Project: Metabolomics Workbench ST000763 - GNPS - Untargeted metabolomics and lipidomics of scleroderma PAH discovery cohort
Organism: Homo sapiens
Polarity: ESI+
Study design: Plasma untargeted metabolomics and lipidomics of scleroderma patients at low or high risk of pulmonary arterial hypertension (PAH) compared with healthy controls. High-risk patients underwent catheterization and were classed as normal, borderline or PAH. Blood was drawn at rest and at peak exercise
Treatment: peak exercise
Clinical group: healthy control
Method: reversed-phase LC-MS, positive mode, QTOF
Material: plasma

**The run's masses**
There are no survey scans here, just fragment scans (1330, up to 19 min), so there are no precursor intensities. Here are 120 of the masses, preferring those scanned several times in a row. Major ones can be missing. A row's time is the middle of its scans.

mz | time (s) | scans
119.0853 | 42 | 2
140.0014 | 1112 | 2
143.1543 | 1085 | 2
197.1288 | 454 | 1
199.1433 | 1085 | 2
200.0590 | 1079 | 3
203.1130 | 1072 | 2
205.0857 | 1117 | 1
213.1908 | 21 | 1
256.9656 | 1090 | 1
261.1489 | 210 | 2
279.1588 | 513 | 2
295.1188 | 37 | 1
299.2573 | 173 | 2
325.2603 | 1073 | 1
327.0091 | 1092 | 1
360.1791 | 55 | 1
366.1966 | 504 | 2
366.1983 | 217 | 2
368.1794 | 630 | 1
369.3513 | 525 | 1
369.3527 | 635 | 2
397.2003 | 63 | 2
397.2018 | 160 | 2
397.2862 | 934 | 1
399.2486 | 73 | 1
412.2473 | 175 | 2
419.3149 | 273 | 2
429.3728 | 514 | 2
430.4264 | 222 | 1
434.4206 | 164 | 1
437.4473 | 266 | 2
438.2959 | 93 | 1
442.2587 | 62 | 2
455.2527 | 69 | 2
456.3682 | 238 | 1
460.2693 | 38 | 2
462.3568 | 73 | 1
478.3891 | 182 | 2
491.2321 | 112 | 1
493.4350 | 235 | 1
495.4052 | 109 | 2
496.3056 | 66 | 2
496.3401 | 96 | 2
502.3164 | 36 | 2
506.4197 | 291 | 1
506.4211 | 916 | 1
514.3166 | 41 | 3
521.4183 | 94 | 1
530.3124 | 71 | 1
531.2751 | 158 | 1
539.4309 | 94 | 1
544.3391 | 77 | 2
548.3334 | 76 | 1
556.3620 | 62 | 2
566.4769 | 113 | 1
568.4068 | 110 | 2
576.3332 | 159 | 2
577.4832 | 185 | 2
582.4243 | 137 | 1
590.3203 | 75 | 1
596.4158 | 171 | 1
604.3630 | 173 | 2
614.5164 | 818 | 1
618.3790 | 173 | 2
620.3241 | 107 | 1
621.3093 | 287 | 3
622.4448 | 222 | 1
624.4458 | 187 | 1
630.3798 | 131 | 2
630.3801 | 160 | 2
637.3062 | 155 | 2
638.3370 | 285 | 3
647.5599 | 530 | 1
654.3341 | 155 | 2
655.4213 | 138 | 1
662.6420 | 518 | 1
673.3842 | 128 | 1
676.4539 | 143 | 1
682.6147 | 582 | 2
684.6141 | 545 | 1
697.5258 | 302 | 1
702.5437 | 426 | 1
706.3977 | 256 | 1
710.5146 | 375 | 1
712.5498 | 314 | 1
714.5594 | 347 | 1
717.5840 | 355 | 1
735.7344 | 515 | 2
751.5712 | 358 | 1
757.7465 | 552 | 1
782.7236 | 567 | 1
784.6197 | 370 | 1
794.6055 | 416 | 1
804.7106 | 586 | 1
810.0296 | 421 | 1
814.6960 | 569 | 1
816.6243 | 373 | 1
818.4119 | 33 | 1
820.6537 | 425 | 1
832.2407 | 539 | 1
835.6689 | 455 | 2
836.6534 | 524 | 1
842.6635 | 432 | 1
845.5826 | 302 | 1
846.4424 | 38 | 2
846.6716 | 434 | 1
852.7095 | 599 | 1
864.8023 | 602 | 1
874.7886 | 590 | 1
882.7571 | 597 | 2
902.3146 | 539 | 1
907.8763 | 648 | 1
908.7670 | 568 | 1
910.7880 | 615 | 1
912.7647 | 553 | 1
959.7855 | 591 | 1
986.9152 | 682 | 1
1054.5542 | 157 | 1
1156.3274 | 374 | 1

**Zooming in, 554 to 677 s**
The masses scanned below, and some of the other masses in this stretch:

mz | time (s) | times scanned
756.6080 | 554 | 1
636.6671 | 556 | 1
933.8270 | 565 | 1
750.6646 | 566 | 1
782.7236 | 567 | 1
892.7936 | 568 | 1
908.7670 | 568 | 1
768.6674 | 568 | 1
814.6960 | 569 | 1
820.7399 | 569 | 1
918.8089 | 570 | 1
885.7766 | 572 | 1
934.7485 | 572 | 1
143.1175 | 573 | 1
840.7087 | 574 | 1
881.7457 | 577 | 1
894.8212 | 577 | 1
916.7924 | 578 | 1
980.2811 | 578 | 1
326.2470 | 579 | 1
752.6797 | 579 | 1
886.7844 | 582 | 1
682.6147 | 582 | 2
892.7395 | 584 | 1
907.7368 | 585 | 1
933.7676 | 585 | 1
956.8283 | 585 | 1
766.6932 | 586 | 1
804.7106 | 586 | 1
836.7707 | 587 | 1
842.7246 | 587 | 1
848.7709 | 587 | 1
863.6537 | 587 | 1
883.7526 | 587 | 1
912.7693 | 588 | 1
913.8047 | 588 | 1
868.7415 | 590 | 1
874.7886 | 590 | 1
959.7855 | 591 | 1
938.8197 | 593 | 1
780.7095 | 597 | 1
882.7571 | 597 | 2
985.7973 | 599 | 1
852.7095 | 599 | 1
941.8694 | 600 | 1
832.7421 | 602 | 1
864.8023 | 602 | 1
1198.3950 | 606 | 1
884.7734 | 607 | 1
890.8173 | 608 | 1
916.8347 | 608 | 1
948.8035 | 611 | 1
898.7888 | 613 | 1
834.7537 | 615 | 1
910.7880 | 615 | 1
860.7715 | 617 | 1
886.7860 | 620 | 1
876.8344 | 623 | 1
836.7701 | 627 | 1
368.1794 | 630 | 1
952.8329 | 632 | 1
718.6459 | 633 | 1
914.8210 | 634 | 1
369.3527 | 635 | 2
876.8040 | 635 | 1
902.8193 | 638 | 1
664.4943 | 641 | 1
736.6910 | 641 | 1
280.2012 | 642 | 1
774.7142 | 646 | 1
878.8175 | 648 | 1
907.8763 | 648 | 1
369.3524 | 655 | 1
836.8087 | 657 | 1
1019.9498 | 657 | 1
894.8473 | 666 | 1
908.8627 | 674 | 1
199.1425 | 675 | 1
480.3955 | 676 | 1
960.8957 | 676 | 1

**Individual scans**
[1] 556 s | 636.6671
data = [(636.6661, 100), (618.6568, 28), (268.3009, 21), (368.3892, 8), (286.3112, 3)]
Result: [M+H]+ of C42H85NO2; a weak lead is N-[(2S,3R)-3-hydroxyoctadecan-2-yl]tetracosanamide, CCCCCCCCCCCCCCCCCCCCCCCC(=O)NC(C)C(O)CCCCCCCCCCCCCCC or something close to it.
Peaks:
- 636.6661 precursor
- 618.6568 C42H84NO+ (H2O lost)
- 368.3892 C24H50NO+
- 286.3112 C18H40NO+
- 268.3009 C18H38N+

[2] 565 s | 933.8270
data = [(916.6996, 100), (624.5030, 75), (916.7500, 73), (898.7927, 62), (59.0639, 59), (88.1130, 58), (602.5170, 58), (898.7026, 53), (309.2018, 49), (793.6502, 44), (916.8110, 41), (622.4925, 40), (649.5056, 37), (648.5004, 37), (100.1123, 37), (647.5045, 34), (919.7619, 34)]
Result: Ion formula probably C57H109N2O7+. This ion alone may not settle the call.

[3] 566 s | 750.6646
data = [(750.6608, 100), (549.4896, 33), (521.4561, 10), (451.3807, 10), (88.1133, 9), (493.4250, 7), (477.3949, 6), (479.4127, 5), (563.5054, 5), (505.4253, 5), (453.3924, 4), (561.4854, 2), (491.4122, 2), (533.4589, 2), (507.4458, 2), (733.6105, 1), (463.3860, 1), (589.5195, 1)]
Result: Ion formula probably C46H88NO6+. This scan alone may not settle the call.
Peaks:
- 750.6608 precursor
- 563.5054 C36H67O4+
- 561.4854 C36H65O4+
- 549.4896 C35H65O4+
- 533.4589 C34H61O4+
- 521.4561 C33H61O4+
- 505.4253 C32H57O4+
- 493.4250 C31H57O4+
- 491.4122 C31H55O4+
- 479.4127 C30H55O4+
- 477.3949 C30H53O4+
- 453.3924 C28H53O4+
- 451.3807 C28H51O4+

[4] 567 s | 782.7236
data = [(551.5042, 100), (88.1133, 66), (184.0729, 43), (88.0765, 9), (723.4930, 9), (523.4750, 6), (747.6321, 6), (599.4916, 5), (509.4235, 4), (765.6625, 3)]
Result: Low-mass fragments fit 88.1133 C5H14N+, 88.0765 C4H10NO+.

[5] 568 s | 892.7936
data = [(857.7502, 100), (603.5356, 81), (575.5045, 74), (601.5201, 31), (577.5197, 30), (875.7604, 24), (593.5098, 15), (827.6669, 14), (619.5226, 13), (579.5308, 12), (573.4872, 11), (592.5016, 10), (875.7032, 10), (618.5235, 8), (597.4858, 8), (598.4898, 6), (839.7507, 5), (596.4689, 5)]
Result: Ion formula C55H106NO7+; adduct and structure open.

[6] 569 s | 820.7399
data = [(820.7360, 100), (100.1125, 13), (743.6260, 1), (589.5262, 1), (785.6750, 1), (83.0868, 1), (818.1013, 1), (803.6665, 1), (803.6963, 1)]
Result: Ion formula probably C51H98NO6+. This scan alone may not settle the call.

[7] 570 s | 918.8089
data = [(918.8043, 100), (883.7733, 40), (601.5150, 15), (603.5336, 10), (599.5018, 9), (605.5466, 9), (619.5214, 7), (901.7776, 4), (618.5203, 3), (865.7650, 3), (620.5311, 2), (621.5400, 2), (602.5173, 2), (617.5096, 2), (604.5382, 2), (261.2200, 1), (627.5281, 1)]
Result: Losses from the precursor: H2O + NH3 to 883.7733. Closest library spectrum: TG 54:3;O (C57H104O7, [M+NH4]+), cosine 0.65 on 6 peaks; too weak to name it.

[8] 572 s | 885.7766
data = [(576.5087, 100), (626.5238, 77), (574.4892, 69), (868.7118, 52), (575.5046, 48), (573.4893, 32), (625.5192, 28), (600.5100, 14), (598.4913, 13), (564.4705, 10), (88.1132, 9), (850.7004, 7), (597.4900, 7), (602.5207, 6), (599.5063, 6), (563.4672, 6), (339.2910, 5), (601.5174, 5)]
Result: Ion formula probably C56H102NO6+.

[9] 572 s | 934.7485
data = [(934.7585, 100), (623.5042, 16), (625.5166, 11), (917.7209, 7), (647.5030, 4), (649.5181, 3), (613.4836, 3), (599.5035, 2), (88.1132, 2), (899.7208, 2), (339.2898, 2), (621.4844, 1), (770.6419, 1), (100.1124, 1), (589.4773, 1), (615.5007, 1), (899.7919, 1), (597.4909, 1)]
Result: Ion C59H100NO7+, likely [M+NH4]+ of C59H96O7; structure open. Class: Glycerolipids.
Peaks:
- 934.7585 precursor
- 917.7209 C59H97O7+ (NH3 lost)
- 649.5181 C43H69O4+
- 647.5030 C43H67O4+
- 625.5166 C41H69O4+
- 623.5042 C41H67O4+
- 621.4844 C41H65O4+
- 615.5007 C39H67O5+
- 613.4836 C39H65O5+
- 599.5035 C39H67O4+
- 597.4909 C39H65O4+
- 339.2898 C21H39O3+

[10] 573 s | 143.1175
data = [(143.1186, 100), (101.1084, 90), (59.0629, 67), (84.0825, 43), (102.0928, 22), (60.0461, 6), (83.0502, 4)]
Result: Ion C7H15N2O+, likely [M+H]+ of C7H14N2O; structure open.

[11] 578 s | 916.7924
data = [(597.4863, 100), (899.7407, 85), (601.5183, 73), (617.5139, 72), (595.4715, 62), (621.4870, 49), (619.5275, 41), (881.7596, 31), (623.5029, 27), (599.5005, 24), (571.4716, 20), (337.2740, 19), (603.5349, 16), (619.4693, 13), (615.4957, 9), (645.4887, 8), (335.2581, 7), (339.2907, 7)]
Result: Ion formula C57H106NO7+; adduct and structure open.

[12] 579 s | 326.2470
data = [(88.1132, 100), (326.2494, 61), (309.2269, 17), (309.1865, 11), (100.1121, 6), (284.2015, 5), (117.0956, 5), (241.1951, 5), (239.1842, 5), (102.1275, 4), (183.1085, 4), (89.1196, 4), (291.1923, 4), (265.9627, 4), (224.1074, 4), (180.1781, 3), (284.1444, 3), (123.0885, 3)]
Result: Ion formula probably C22H32NO+.
Peaks:
- 326.2494 precursor
- 284.2015 C19H26NO+ (C3H6 lost)
- 241.1951 C18H25+ (C4H7NO lost)
- 102.1275 C6H16N+
- 100.1121 C6H14N+
- 88.1132 C5H14N+

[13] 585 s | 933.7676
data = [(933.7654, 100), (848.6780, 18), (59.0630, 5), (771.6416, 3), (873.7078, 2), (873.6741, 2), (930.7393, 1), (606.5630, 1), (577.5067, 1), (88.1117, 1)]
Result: Ion formula probably C59H101N2O6+. This ion alone may not settle the call.
Peaks:
- 933.7654 precursor
- 873.7078 C56H93N2O5+ (C3H8O lost)
- 848.6780 C54H90NO6+ (C5H11N lost)
- 606.5630 C42H72NO+
- 88.1117 C5H14N+

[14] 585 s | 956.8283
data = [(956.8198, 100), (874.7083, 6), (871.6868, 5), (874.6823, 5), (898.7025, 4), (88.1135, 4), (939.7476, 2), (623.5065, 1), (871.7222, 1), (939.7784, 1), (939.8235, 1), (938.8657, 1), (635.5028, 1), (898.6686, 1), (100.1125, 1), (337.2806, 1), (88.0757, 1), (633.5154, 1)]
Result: Low-mass fragments fit 100.1125 C6H14N+, 88.0757 C4H10NO+.

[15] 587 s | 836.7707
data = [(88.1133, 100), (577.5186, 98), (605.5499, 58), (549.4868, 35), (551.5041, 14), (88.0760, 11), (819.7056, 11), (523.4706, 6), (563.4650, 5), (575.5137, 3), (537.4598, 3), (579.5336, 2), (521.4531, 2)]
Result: Ion formula C52H102NO6+; adduct and structure open. Class: Glycerolipids.
Peaks:
- 605.5499 C39H73O4+
- 577.5186 C37H69O4+
- 551.5041 C35H67O4+
- 549.4868 C35H65O4+
- 523.4706 C33H63O4+

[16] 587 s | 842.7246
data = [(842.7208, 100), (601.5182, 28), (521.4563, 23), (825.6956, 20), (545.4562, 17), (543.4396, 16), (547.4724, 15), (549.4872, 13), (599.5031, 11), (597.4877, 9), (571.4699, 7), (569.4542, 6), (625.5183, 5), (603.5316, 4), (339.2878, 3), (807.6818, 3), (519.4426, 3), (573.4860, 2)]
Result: Level 3: TG 50:5 | C53H92O6 | [M+NH4]+.
Peaks:
- 842.7208 precursor
- 825.6956 C53H93O6+ (NH3 lost)
- 807.6818 C53H91O5+ (H2O + NH3 lost)
- 625.5183 C41H69O4+
- 603.5316 C39H71O4+
- 601.5182 C39H69O4+
- 599.5031 C39H67O4+
- 597.4877 C39H65O4+
- 573.4860 C37H65O4+
- 571.4699 C37H63O4+
- 569.4542 C37H61O4+
- 549.4872 C35H65O4+
- 547.4724 C35H63O4+
- 545.4562 C35H61O4+
- 543.4396 C35H59O4+
- 521.4563 C33H61O4+
- 519.4426 C33H59O4+
- 339.2878 C21H39O3+

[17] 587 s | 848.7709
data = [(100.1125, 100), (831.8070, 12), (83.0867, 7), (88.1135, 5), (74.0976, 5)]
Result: Ion formula probably C53H102NO6+.
Peaks:
- 100.1125 C6H14N+
- 83.0867 C6H11+
- 74.0976 C4H12N+

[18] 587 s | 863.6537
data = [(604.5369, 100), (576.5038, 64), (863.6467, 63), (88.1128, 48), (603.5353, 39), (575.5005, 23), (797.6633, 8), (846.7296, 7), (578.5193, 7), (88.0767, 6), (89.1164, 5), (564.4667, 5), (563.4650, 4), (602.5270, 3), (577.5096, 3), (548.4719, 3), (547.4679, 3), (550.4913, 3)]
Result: Appears at about the same time as scan 16, and the two masses fit one molecule, C53H92O6, as [M+NH4]+ there and [M+K]+ here. That would make the ion C53H92KO6+.
Peaks:
- 863.6467 precursor
- 604.5369 C41H73K+•
- 603.5353 C39H71O4+
- 576.5038 C39H69K+•
- 575.5005 C37H67O4+

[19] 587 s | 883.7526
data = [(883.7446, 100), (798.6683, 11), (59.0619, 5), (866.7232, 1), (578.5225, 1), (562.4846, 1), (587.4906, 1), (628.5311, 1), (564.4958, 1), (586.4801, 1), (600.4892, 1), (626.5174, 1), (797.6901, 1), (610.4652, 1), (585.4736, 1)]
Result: Ion formula probably C55H99N2O6+. This ion alone may not settle the call.

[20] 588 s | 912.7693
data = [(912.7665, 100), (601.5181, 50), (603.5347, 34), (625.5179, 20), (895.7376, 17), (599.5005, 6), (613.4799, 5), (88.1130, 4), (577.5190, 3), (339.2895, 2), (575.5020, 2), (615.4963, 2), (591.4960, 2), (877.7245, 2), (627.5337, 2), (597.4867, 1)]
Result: Ion formula probably C57H102NO7+.
Peaks:
- 912.7665 precursor
- 895.7376 C57H99O7+ (NH3 lost)
- 625.5179 C41H69O4+
- 615.4963 C39H67O5+
- 613.4799 C39H65O5+
- 603.5347 C39H71O4+
- 601.5181 C39H69O4+
- 599.5005 C39H67O4+
- 577.5190 C37H69O4+
- 575.5020 C37H67O4+
- 339.2895 C21H39O3+

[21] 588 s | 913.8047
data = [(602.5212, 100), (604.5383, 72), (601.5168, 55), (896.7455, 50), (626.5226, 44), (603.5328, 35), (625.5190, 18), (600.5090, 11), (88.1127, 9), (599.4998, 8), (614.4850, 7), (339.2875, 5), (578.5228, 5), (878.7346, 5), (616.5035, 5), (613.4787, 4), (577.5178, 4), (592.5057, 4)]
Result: Ion formula probably C58H106NO6+. What was isolated is the M+1 isotope of that ion.

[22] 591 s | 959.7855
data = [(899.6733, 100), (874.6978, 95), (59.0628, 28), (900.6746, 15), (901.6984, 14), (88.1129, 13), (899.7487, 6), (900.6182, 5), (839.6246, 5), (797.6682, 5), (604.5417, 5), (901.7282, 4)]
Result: Ion formula probably C61H103N2O6+. This ion alone may not settle the call.

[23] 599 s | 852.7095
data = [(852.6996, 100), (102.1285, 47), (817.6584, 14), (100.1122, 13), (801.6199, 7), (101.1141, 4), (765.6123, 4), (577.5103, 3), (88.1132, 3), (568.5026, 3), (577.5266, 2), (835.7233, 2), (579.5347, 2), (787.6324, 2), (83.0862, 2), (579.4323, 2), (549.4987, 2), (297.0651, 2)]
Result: Low-mass fragments fit 102.1285 C6H16N+, 100.1122 C6H14N+, 88.1132 C5H14N+.

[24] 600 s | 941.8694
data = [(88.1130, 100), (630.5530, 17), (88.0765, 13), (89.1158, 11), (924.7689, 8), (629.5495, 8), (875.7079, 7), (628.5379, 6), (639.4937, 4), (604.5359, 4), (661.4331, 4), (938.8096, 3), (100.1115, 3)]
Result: Low-mass fragments fit 88.1130 C5H14N+, 88.0765 C4H10NO+.

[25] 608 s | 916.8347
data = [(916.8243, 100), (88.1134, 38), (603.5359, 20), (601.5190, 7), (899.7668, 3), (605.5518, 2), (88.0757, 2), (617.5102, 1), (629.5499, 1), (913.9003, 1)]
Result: Ion formula C58H110NO6+; adduct and structure open.

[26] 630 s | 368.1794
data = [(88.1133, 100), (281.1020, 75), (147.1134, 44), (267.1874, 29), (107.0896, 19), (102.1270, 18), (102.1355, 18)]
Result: Low-mass fragments fit 102.1270 C6H16N+, 88.1133 C5H14N+.

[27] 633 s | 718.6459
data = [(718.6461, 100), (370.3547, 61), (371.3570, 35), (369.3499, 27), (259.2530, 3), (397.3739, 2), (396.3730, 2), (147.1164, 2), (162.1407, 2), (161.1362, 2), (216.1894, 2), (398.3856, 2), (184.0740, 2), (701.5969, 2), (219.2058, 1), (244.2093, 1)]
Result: Ion formula C49H84NO2+; adduct and structure open. Class: Steroids and steroid derivatives.
Peaks:
- 718.6461 precursor
- 371.3570 C26H45N+•
- 369.3499 C27H45+

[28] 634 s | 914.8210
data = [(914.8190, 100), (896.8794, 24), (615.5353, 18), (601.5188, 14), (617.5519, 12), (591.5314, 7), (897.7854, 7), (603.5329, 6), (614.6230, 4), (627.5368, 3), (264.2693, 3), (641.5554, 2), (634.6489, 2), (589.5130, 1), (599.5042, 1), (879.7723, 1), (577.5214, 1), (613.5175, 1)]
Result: Ion formula C58H108NO6+; adduct and structure open. Class: Glycerolipids.
Peaks:
- 914.8190 precursor
- 641.5554 C42H73O4+
- 634.6489 C42H84NO2+
- 627.5368 C41H71O4+
- 617.5519 C40H73O4+
- 615.5353 C40H71O4+
- 614.6230 C42H80NO+
- 613.5175 C40H69O4+
- 603.5329 C39H71O4+
- 601.5188 C39H69O4+
- 599.5042 C39H67O4+
- 577.5214 C37H69O4+
- 264.2693 C18H34N+

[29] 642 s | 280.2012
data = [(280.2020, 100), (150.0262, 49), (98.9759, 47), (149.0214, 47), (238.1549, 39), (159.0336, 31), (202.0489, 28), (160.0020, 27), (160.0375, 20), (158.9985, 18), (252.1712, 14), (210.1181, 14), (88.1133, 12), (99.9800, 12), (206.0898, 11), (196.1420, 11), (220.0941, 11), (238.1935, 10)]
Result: Losses from the precursor: C2H4 to 252.1712, C3H6 to 238.1549. Low-mass fragments fit 88.1133 C5H14N+.

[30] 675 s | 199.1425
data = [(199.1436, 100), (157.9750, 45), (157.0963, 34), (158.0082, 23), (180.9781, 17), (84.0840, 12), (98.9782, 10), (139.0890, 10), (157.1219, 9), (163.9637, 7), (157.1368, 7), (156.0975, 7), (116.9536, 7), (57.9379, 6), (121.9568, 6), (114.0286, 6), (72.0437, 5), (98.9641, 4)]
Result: Losses from the precursor: C3H6 to 157.0963. Low-mass fragments fit 72.0437 C3H6NO+.

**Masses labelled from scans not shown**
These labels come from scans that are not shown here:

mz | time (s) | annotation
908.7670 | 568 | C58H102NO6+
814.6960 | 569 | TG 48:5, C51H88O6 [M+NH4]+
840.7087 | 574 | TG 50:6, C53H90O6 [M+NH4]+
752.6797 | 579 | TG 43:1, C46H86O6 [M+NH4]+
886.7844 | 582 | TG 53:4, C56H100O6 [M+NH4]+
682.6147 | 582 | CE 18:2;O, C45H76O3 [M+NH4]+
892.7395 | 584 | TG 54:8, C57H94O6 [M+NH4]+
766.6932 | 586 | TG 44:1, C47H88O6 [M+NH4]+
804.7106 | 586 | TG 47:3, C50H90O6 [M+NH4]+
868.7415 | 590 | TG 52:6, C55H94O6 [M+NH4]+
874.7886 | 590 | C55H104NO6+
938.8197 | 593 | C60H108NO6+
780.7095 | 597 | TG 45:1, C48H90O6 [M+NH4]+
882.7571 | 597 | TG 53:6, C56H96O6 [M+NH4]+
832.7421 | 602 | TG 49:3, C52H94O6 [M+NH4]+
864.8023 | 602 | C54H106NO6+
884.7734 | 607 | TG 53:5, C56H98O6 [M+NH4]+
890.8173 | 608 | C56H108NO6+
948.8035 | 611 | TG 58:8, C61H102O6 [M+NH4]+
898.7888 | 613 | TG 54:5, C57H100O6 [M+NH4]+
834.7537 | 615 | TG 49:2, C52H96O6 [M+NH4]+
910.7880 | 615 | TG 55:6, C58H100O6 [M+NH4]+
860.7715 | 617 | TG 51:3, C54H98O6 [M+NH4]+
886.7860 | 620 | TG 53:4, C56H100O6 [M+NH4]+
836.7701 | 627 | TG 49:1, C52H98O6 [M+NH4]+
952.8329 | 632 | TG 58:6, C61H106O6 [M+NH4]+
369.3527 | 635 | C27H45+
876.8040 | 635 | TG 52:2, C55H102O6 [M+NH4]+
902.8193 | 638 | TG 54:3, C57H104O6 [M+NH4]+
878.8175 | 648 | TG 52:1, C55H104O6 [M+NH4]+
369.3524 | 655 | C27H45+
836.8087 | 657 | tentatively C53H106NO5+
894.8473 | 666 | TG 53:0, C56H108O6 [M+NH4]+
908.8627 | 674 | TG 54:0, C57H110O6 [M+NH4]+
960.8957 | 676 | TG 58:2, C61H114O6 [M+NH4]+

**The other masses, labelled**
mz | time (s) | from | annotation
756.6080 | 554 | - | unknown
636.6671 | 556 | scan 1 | tentatively N-[(2S,3R)-3-hydroxyoctadecan-2-yl]tetracosanamide or an isomer, C42H85NO2 [M+H]+
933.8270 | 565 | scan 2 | tentatively C57H109N2O7+
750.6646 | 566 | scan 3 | tentatively C46H88NO6+
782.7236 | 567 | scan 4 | unknown
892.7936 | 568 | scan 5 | probably C55H106NO7+
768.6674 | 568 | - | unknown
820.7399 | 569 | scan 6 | tentatively C51H98NO6+
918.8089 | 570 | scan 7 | unknown
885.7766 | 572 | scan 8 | perhaps an isotope peak of C56H102NO6+
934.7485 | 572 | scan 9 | probably C59H96O7 [M+NH4]+
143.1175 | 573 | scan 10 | probably C7H14N2O [M+H]+
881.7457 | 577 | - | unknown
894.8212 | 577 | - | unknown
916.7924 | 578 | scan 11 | probably C57H106NO7+
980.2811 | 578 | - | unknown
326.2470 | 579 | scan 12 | tentatively C22H32NO+
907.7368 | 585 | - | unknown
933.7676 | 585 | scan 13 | tentatively C59H101N2O6+
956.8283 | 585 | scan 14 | unknown
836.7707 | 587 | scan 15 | C52H102NO6+
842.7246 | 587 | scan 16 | TG 50:5, C53H92O6 [M+NH4]+
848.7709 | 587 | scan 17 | tentatively C53H102NO6+
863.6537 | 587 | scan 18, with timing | probably [M+K]+ of the molecule that gives 842.7246 (TG 50:5)
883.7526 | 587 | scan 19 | tentatively C55H99N2O6+
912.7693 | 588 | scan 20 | tentatively C57H102NO7+
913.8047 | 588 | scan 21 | perhaps an isotope peak of C58H106NO6+
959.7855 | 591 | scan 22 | tentatively C61H103N2O6+
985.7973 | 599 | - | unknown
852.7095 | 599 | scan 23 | unknown
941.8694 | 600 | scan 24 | unknown
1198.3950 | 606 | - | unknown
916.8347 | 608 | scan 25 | probably C58H110NO6+
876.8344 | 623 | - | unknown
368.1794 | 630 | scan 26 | unknown
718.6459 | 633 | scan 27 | C49H84NO2+
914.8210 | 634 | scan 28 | C58H108NO6+
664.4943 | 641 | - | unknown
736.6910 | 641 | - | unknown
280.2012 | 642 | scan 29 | unknown
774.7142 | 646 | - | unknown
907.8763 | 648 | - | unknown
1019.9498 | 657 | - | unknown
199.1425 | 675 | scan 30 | unknown
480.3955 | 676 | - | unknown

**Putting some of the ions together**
- At 587 s, 2 masses probably come from one molecule, TG 50:5 (C53H92O6): 842.7246 [M+NH4]+ and 863.6537 [M+K]+.